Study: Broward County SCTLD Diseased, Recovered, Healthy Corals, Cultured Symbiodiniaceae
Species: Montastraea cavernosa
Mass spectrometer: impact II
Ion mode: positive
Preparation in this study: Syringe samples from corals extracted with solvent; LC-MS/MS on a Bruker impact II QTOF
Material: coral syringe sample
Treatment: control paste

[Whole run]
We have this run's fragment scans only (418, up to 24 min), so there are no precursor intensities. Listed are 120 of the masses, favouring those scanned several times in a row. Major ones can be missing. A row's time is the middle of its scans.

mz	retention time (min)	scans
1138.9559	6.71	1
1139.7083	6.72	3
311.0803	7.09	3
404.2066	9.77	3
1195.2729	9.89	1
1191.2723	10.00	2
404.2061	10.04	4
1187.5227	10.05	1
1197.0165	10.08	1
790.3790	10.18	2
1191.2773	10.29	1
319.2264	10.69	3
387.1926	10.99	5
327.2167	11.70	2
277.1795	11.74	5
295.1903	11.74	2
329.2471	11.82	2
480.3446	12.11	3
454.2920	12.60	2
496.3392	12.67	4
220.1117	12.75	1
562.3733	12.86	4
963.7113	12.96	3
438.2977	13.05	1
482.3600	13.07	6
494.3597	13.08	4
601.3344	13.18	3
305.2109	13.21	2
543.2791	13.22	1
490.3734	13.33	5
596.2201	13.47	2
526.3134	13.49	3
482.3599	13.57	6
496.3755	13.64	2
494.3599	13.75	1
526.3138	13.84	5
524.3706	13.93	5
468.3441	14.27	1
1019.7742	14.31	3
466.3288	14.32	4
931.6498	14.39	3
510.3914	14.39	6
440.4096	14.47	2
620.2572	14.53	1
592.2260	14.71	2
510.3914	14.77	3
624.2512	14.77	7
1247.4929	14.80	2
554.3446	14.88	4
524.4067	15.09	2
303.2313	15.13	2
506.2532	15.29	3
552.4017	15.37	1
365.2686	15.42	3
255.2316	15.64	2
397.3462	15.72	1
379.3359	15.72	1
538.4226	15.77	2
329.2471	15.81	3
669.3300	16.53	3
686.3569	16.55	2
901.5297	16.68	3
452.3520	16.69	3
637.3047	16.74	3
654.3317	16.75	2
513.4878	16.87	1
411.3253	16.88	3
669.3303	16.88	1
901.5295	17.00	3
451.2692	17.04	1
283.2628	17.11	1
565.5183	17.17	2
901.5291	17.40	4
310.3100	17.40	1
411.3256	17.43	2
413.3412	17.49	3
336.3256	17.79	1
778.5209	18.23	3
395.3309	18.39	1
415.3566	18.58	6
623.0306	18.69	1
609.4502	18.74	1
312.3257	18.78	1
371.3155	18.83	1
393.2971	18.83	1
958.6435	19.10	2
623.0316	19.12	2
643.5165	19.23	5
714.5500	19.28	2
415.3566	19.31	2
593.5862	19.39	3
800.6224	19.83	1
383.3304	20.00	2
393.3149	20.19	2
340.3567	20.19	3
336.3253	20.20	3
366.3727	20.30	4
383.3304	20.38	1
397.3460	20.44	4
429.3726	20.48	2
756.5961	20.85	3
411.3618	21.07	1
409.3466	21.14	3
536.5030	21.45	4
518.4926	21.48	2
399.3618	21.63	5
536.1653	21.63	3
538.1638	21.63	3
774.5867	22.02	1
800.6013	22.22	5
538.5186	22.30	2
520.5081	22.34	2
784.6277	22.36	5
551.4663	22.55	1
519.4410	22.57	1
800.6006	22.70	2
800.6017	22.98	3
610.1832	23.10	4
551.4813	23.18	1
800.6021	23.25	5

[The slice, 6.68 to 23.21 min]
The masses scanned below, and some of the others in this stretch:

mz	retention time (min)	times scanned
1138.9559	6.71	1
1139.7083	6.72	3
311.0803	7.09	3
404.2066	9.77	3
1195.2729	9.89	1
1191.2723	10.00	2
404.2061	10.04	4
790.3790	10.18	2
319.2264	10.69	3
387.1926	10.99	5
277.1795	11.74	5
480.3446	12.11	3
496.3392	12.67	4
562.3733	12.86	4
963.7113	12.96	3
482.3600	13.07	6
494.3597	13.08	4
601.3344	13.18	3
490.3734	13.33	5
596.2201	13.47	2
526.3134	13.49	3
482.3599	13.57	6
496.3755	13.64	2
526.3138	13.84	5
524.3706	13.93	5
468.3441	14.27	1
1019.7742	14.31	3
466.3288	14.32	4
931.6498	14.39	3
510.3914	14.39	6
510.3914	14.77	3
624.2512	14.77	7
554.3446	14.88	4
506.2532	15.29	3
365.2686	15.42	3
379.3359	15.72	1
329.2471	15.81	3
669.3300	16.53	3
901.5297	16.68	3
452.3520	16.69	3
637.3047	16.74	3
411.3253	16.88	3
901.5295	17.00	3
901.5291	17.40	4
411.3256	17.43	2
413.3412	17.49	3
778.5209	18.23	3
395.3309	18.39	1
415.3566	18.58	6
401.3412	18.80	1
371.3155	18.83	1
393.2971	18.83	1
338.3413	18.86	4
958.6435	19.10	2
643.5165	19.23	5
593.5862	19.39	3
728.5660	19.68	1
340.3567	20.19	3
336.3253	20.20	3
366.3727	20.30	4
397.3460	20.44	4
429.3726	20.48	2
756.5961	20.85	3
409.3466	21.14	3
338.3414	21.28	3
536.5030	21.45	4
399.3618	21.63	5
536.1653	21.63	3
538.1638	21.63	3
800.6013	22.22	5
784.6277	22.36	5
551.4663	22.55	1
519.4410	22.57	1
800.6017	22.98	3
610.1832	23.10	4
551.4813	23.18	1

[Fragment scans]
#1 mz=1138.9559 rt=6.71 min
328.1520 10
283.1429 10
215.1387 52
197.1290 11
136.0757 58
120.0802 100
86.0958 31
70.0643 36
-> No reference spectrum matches. Formula: undetermined. Small ions: 136.0757 C8H10NO+, 120.0802 C8H10N+, 86.0958 C5H12N+. Possible markers: 136.0757 (tyrosine immonium), 120.0802 (phenylalanine immonium), 86.0958 (leucine or isoleucine immonium).

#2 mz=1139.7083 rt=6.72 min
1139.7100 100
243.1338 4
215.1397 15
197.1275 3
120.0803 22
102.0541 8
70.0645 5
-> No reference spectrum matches. Formula: undetermined. Small ions: 120.0803 C8H10N+, 102.0541 C4H8NO2+, 70.0645 C4H8N+. Possible markers: 120.0803 (phenylalanine immonium), 70.0645 (proline immonium).

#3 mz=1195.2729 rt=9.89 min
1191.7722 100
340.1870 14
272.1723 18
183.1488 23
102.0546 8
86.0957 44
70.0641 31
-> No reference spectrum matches. Formula: undetermined. Small ions: 102.0546 C4H8NO2+, 86.0957 C5H12N+. Possible markers: 86.0957 (leucine or isoleucine immonium).

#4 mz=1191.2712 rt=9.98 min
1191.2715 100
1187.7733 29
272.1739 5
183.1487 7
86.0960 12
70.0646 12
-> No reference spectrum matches. Formula: undetermined. Small ions: 86.0960 C5H12N+, 70.0646 C4H8N+. Possible markers: 86.0960 (leucine or isoleucine immonium), 70.0646 (proline immonium).

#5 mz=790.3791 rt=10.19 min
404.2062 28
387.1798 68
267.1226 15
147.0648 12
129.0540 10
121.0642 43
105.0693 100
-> Likely formula C22H26O6 ([2M+NH4]+, ion C44H56NO12+). This ion alone may not settle the call.
Peak formulas, by exact mass: 404.2062: C22H30NO6+; 387.1798: C22H27O6+; 267.1226: C14H19O5+; 147.0648: C6H11O4+; 129.0540: C6H9O3+; 121.0642: C8H9O+; 105.0693: C8H9+

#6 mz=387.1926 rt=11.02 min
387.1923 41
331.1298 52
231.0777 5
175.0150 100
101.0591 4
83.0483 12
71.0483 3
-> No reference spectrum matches. Tentative formulas, best first: C19H32O6P+, score 0.56; C24H28NaO3+, score 0.10. Top candidate: [M+H]+ of C19H31O6P. If C19H32O6P+: fragments: 331.1298 C15H24O6P+, 231.0777 C10H16O4P+, 175.0150 C6H8O4P+, 83.0483 C5H7O+. Losses from the precursor: C4H8 to 331.1298.

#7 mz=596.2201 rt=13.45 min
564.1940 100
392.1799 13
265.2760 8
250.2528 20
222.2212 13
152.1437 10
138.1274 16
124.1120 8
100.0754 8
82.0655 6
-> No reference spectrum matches. Tentative formulas, best first: C28H35N3NaO10+, score 0.15. Losses from the precursor: CH4O to 564.1940. Small ions: 138.1274 C9H16N+, 124.1120 C8H14N+, 100.0754 C5H10NO+.

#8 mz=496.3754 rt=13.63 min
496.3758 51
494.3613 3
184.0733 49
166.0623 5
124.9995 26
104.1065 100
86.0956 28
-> Likely the lipid LPC O-17:0 (C25H54NO6P, [M+H]+).
Peak formulas, by exact mass: 496.3758: C25H55NO6P+ (precursor); 184.0733: C5H15NO4P+; 166.0623: C5H13NO3P+; 124.9995: C2H6O4P+; 104.1065: C5H14NO+; 86.0956: C5H12N+

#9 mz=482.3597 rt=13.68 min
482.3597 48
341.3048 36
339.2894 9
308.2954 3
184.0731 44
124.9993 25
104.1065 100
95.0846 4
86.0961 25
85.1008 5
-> A weak lead: LPC O-16:0, C24H52NO6P, [M+H]+.
Peak formulas, by exact mass: 482.3597: C24H53NO6P+ (precursor); 341.3048: C21H41O3+; 184.0731: C5H15NO4P+; 124.9993: C2H6O4P+; 104.1065: C5H14NO+; 95.0846: C7H11+; 86.0961: C5H12N+; 85.1008: C6H13+

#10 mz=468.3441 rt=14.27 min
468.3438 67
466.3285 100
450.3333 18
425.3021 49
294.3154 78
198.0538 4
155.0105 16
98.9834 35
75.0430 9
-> Ion formula C23H51NO6P+; adduct and structure open. Likely class: Glycerophospholipids.
Peak formulas, by exact mass: 468.3438: C23H51NO6P+ (precursor); 450.3333: C23H49NO5P+ (H2O lost); 425.3021: C21H46O6P+ (C2H5N lost); 294.3154: C20H40N+; 155.0105: C3H8O5P+; 98.9834: H4O4P+; 75.0430: C3H7O2+

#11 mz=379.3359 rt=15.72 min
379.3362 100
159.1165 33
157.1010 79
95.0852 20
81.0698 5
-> Best ion formula, uncertain: C28H43+.
Structure candidates, most likely first: Cc1c2c(cc3c1CCC1(C)C3CCC1C(C)CCC(C)C(C)C)CC(O)CC2 as [M+H-H2O]+, p=0.07; Cc1c2c(cc3c1CCC1(C)C3CCC1C(C)CCC(C)C(C)C)CCC=C2 as [M+H]+, p=0.06; none of these, p=0.87
Peak formulas, by exact mass: 379.3362: C28H43+ (precursor); 159.1165: C12H15+; 157.1010: C12H13+; 95.0852: C7H11+; 81.0698: C6H9+

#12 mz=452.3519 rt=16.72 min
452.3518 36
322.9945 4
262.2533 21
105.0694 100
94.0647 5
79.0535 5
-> Best ion formula, uncertain: C30H46NO2+. This ion alone may not settle the call.
Peak formulas, by exact mass: 452.3518: C30H46NO2+ (precursor); 105.0694: C8H9+; 94.0647: C6H8N+; 79.0535: C6H7+

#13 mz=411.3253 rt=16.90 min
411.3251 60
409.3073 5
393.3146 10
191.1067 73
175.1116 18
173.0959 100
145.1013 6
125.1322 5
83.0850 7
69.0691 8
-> Ion formula C28H43O2+; adduct and structure open. Likely class: Steroids and steroid derivatives.
Structure candidates, most likely first: Ergosterol peroxide, CC(C)C(C)C=CC(C)C1CCC2C1(C)CCC1C23C=CC2(CC(O)CCC12C)OO3 as [M+H-H2O]+, p=0.26; C=C(CCC(C)C1CCC2C3=C(CCC21C)C1(C)CCC(O)CC1=CC3=O)C(C)C as [M+H]+ (in silico), p=0.12; none of these, p=0.62
Peak formulas, by exact mass: 411.3251: C28H43O2+ (precursor); 393.3146: C28H41O+ (H2O lost); 191.1067: C12H15O2+; 175.1116: C12H15O+; 173.0959: C12H13O+; 145.1013: C11H13+; 125.1322: C9H17+; 83.0850: C6H11+; 69.0691: C5H9+

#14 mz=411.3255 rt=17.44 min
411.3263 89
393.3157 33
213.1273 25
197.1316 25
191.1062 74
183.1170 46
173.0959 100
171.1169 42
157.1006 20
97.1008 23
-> Ion formula C28H43O2+; adduct and structure open. Likely class: Steroids and steroid derivatives.
Structure candidates for C28H44O3 [M+H-H2O]+, most likely first: Ergosterol peroxide, CC(C)C(C)C=CC(C)C1CCC2C1(C)CCC1C23C=CC2(CC(O)CCC12C)OO3, p=0.16; none of these, p=0.84
Peak formulas, by exact mass: 411.3263: C28H43O2+ (precursor); 213.1273: C15H17O+; 197.1316: C15H17+; 191.1062: C12H15O2+; 183.1170: C14H15+; 173.0959: C12H13O+; 171.1169: C13H15+; 157.1006: C12H13+; 97.1008: C7H13+

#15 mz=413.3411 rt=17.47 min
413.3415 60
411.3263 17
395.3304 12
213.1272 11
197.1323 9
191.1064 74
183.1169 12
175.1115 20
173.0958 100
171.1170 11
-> Likely formula C28H44O2 ([M+H]+, ion C28H45O2+). Likely class: Steroids and steroid derivatives.
Structure candidates for C28H44O2 [M+H]+, most likely first: CC(C)C(C)CCC(C)C1CCC2C3=C(CCC21C)C1(C)CCC(O)CC1=CC3=O (in silico), p=0.20; none of these, p=0.80
Peak formulas, by exact mass: 413.3415: C28H45O2+ (precursor); 395.3304: C28H43O+ (H2O lost); 213.1272: C15H17O+; 197.1323: C15H17+; 191.1064: C12H15O2+; 183.1169: C14H15+; 175.1115: C12H15O+; 173.0958: C12H13O+; 171.1170: C13H15+

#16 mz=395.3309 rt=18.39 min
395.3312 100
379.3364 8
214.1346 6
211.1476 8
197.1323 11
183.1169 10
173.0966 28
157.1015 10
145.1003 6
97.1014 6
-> Likely formula C28H42O ([M+H]+, ion C28H43O+). Likely class: Steroids and steroid derivatives.
Structure candidates for C28H42O [M+H]+, most likely first: CC(C)C(C)CCC(C)C1CCC2=C3C=CC4=CC(=O)CCC4(C)C3CCC21C, p=0.14; Cc1c2c(cc3c1CCC1(C)C3CCC1C(C)CCC(C)C(C)C)CCC(=O)C2, p=0.14; Cc1c2c(cc3c1CCC1(C)C3C(=O)CC1C(C)CCC(C)C(C)C)CCCC2, p=0.03; none of these, p=0.69
Peak formulas, by exact mass: 395.3312: C28H43O+ (precursor); 214.1346: C15H18O+•; 211.1476: C16H19+; 197.1323: C15H17+; 183.1169: C14H15+; 157.1015: C12H13+; 145.1003: C11H13+; 97.1014: C7H13+

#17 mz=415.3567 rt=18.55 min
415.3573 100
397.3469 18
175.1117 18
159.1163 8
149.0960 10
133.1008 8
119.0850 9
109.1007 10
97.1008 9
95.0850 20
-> Likely formula C28H46O2 ([M+H]+, ion C28H47O2+). Likely class: Steroids and steroid derivatives.
Structure candidates for C28H46O2 [M+H]+, most likely first: 7-Ketocampesterol, CC(C)C(C)CCC(C)C1CCC2C3C(=O)C=C4CC(O)CCC4(C)C3CCC12C, p=0.12; CC(C)C(C)CCC(C)C1CCC2C3C(C=O)=C4CC(O)CCC4(C)C3CCC12C, p=0.10; 5a-Campestan-3,6-dion, CC(C)C(C)CCC(C)C1CCC2C3CC(=O)C4CC(=O)CCC4(C)C3CCC12C, p=0.04; CCC(CCCC1CCC2C3C(=O)C=C4CC(O)CCC4(C)C3CCC12C)C(C)C, p=0.04; CC(CCCC(C)(C)C)C1CCC2C3C(=O)C=C4CC(O)CCC4(C)C3CCC12C, p=0.03; none of these, p=0.67
Peak formulas, by exact mass: 415.3573: C28H47O2+ (precursor); 175.1117: C12H15O+; 159.1163: C12H15+; 149.0960: C10H13O+; 133.1008: C10H13+; 119.0850: C9H11+; 109.1007: C8H13+; 97.1008: C7H13+; 95.0850: C7H11+

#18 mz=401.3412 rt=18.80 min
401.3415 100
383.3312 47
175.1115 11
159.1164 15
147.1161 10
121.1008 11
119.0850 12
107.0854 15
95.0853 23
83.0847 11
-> Likely formula C27H44O2 ([M+H]+, ion C27H45O2+). Likely class: Steroids and steroid derivatives.
Peak formulas, by exact mass: 401.3415: C27H45O2+ (precursor); 175.1115: C12H15O+; 159.1164: C12H15+; 147.1161: C11H15+; 121.1008: C9H13+; 119.0850: C9H11+; 107.0854: C8H11+; 95.0853: C7H11+; 83.0847: C6H11+

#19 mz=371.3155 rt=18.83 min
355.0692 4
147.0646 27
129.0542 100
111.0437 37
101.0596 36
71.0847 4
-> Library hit: Di(2-ethylhexyl) adipate; C22H42O4; [M+H]+; CCCCC(CC)COC(=O)CCCCC(=O)OCC(CC)CCCC. Class: Fatty Acyls.
Peak formulas, by exact mass: 147.0646: C6H11O4+; 129.0542: C6H9O3+; 111.0437: C6H7O2+; 101.0596: C5H9O2+; 71.0847: C5H11+

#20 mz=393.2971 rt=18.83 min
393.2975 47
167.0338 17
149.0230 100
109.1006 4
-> Elutes with scan 19, and together they fit one molecule, C22H42O4, as [M+H]+ there and [M+Na]+ here. So this ion is probably C22H42NaO4+.

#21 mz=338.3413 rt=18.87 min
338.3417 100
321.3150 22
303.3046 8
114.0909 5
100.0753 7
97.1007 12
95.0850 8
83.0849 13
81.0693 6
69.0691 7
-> Likely formula C22H43NO ([M+H]+, ion C22H44NO+). Likely class: Fatty Acyls.
Peak formulas, by exact mass: 338.3417: C22H44NO+ (precursor); 321.3150: C22H41O+ (NH3 lost); 303.3046: C22H39+ (H2O + NH3 lost); 114.0909: C6H12NO+; 100.0753: C5H10NO+; 97.1007: C7H13+; 95.0850: C7H11+; 83.0849: C6H11+; 81.0693: C6H9+; 69.0691: C5H9+

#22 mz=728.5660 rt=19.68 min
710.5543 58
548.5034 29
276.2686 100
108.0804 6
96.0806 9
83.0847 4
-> Likely formula C41H77NO9 ([M+H]+, ion C41H78NO9+). Likely class: Sphingolipids.
Peak formulas, by exact mass: 710.5543: C41H76NO8+ (H2O lost); 548.5034: C35H66NO3+; 276.2686: C19H34N+; 108.0804: C7H10N+; 96.0806: C6H10N+; 83.0847: C6H11+

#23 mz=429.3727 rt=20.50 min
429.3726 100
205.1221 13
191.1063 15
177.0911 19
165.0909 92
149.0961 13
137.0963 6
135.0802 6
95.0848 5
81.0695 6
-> Ion formula C29H49O2+; adduct and structure open. Likely class: Prenol lipids. A better scan would help confirm this.
Structure candidates for C29H48O2 [M+H]+, most likely first: Cc1c(C)c2c(c(C)c1O)CCC(C)(C=CCC(C)CCCC(C)CCCC(C)C)O2, p=0.23; none of these, p=0.77
Peak formulas, by exact mass: 429.3726: C29H49O2+ (precursor); 205.1221: C13H17O2+; 191.1063: C12H15O2+; 177.0911: C11H13O2+; 165.0909: C10H13O2+; 149.0961: C10H13O+; 137.0963: C9H13O+; 135.0802: C9H11O+; 95.0848: C7H11+; 81.0695: C6H9+

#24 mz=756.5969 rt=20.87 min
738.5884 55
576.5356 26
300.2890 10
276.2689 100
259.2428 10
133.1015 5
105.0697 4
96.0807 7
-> Ion formula C43H82NO9+; adduct and structure open.

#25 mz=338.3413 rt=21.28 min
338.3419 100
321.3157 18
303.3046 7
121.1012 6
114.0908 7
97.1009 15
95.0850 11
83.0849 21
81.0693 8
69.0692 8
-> A weak lead: FA 22:1 amide, C22H43NO, [M+H]+.
Peak formulas, by exact mass: 338.3419: C22H44NO+ (precursor); 303.3046: C22H39+ (H2O + NH3 lost); 121.1012: C9H13+; 114.0908: C6H12NO+; 97.1009: C7H13+; 95.0850: C7H11+; 83.0849: C6H11+; 81.0693: C6H9+; 69.0692: C5H9+

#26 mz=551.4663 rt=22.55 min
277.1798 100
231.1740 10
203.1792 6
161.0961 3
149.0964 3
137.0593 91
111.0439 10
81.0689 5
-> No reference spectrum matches. Formula: undetermined. Small ions: 137.0593 C8H9O2+, 111.0439 C6H7O2+.

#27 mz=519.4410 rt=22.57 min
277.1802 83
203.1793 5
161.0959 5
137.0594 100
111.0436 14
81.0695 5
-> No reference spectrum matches. Formula: undetermined. Small ions: 137.0594 C8H9O2+, 111.0436 C6H7O2+, 81.0695 C6H9+.

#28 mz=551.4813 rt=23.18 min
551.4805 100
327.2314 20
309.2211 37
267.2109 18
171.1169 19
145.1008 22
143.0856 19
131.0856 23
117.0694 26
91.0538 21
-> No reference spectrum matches. Formula: undetermined. Small ions: 145.1008 C11H13+, 117.0694 C9H9+, 91.0538 C7H7+. Possible markers: 91.0538 (benzyl or tropylium).

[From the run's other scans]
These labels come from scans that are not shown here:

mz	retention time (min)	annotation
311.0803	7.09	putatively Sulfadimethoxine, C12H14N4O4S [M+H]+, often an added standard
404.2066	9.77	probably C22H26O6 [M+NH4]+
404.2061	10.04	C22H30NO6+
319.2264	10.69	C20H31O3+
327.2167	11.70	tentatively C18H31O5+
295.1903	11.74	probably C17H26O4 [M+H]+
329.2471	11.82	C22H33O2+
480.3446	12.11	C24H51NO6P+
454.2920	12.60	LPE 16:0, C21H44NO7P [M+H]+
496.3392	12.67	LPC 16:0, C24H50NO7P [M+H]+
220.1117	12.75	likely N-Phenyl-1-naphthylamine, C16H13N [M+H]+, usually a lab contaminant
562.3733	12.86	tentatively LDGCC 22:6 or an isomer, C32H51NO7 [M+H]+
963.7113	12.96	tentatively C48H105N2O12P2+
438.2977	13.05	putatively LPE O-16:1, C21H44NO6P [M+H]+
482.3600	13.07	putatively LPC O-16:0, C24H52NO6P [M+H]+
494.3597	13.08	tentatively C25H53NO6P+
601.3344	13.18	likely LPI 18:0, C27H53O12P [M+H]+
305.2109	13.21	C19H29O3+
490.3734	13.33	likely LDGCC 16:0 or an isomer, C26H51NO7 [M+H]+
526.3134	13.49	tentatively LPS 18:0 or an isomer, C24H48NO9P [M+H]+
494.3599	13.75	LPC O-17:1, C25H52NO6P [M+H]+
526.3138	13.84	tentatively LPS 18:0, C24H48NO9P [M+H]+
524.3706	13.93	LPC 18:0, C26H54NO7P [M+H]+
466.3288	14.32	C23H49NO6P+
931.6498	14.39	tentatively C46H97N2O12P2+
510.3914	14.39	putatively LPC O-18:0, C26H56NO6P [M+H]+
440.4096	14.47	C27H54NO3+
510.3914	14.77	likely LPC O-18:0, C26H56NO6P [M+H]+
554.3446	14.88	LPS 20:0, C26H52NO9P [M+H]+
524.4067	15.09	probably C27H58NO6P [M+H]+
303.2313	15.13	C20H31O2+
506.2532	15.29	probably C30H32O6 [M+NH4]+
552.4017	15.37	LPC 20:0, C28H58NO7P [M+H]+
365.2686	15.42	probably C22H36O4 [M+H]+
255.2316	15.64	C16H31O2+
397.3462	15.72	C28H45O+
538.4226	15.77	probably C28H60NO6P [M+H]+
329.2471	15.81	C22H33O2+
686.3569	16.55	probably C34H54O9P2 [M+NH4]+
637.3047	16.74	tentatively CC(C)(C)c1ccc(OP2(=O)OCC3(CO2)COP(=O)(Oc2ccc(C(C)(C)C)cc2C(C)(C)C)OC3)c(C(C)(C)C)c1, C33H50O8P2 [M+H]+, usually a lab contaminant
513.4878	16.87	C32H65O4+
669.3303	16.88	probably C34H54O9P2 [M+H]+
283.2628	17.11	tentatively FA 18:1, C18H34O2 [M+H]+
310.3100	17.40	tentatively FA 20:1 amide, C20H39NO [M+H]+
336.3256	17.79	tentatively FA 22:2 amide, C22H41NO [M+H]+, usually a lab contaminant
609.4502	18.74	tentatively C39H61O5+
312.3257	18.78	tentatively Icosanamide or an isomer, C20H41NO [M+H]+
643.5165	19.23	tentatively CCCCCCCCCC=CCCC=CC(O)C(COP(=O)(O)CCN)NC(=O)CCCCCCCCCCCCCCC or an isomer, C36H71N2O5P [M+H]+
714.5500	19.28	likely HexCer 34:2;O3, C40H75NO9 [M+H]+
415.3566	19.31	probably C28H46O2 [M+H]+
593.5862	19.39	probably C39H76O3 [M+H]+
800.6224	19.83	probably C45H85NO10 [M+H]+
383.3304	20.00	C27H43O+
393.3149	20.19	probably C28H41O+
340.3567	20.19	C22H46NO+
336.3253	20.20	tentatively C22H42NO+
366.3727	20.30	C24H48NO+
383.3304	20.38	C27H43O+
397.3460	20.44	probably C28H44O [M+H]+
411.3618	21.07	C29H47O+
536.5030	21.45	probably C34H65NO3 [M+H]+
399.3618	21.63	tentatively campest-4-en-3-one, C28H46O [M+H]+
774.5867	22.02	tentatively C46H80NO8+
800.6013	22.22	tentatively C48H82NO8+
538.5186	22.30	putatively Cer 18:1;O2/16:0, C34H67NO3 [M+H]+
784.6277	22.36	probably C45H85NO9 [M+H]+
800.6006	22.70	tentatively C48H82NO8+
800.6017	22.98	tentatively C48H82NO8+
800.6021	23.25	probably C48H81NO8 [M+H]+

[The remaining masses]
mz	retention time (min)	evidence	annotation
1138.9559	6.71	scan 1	unknown
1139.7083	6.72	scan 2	unknown
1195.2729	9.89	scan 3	unknown
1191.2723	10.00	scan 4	unknown
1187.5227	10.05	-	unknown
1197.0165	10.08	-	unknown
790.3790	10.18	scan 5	probably C22H26O6 [2M+NH4]+
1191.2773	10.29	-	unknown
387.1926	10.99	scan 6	unknown
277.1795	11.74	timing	probably [M+H-H2O]+ of the molecule that gives 295.1903 (C17H26O4)
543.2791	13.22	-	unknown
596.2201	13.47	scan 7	unknown
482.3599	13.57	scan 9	tentatively LPC O-16:0, C24H52NO6P [M+H]+
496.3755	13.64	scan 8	likely LPC O-17:0, C25H54NO6P [M+H]+
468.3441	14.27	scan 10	C23H51NO6P+
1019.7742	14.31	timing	probably [2M+H]+ of the molecule that gives 510.3914 (putatively LPC O-18:0)
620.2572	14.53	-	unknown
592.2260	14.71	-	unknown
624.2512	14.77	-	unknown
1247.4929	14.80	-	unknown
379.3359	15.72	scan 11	tentatively C28H43+
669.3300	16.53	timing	probably [M+H]+ of the molecule that gives 686.3569 (C34H54O9P2)
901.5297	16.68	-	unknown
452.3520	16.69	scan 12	tentatively C30H46NO2+
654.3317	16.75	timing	probably [M+NH4]+ of the molecule that gives 637.3047 (C33H50O8P2), usually a lab contaminant
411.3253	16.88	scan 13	C28H43O2+
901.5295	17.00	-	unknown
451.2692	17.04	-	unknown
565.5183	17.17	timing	probably [2M+H]+ of the molecule that gives 283.2628 (tentatively FA 18:1)
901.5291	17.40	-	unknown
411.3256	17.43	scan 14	C28H43O2+
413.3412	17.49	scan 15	probably C28H44O2 [M+H]+
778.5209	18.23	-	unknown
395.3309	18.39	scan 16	probably C28H42O [M+H]+
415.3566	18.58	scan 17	probably C28H46O2 [M+H]+
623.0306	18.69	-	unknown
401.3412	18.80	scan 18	probably C27H44O2 [M+H]+
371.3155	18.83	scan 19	putatively Di(2-ethylhexyl) adipate, C22H42O4 [M+H]+, usually a lab contaminant
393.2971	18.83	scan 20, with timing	probably [M+Na]+ of the molecule that gives 371.3155 (putatively Di(2-ethylhexyl) adipate), usually a lab contaminant
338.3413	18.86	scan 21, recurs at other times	probably C22H43NO [M+H]+ (perhaps background, or a peak's tail)
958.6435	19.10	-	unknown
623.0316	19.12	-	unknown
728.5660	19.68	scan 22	probably C41H77NO9 [M+H]+
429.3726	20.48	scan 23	probably C29H49O2+
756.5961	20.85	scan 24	probably C43H82NO9+
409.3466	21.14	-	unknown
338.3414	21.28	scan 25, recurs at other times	tentatively FA 22:1 amide, C22H43NO [M+H]+, usually a lab contaminant (perhaps background, or a peak's tail)
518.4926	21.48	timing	probably [M+H-H2O]+ of the molecule that gives 536.5030 (C34H65NO3)
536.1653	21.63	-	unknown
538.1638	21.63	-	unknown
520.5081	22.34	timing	probably [M+H-H2O]+ of the molecule that gives 538.5186 (putatively Cer 18:1;O2/16:0)
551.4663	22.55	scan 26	unknown
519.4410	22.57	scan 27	unknown
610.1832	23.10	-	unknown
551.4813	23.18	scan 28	unknown

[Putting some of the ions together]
- At 11.74 min, 2 masses probably come from one molecule, C17H26O4: 295.1903 [M+H]+ and 277.1795 [M+H-H2O]+.
- At 14.39 min, 2 masses probably come from one molecule, putatively LPC O-18:0 (C26H56NO6P): 510.3914 [M+H]+ and 1019.7742 [2M+H]+.
- At 16.55 min, 2 masses probably come from one molecule, C34H54O9P2: 686.3569 [M+NH4]+ and 669.3300 [M+H]+.
- At 16.74 min, 2 masses probably come from one molecule, tentatively CC(C)(C)c1ccc(OP2(=O)OCC3(CO2)COP(=O)(Oc2ccc(C(C)(C)C)cc2C(C)(C)C)OC3)c(C(C)(C)C)c1 (C33H50O8P2), usually a lab contaminant: 637.3047 [M+H]+ and 654.3317 [M+NH4]+.
- At 17.11 min, 2 masses probably come from one molecule, tentatively FA 18:1 (C18H34O2): 283.2628 [M+H]+ and 565.5183 [2M+H]+.
- At 18.83 min, 2 masses probably come from one molecule, putatively Di(2-ethylhexyl) adipate (C22H42O4), usually a lab contaminant: 371.3155 [M+H]+ and 393.2971 [M+Na]+.
- At 21.45 min, 2 masses probably come from one molecule, C34H65NO3: 536.5030 [M+H]+ and 518.4926 [M+H-H2O]+.
- At 22.30 min, 2 masses probably come from one molecule, putatively Cer 18:1;O2/16:0 (C34H67NO3): 538.5186 [M+H]+ and 520.5081 [M+H-H2O]+.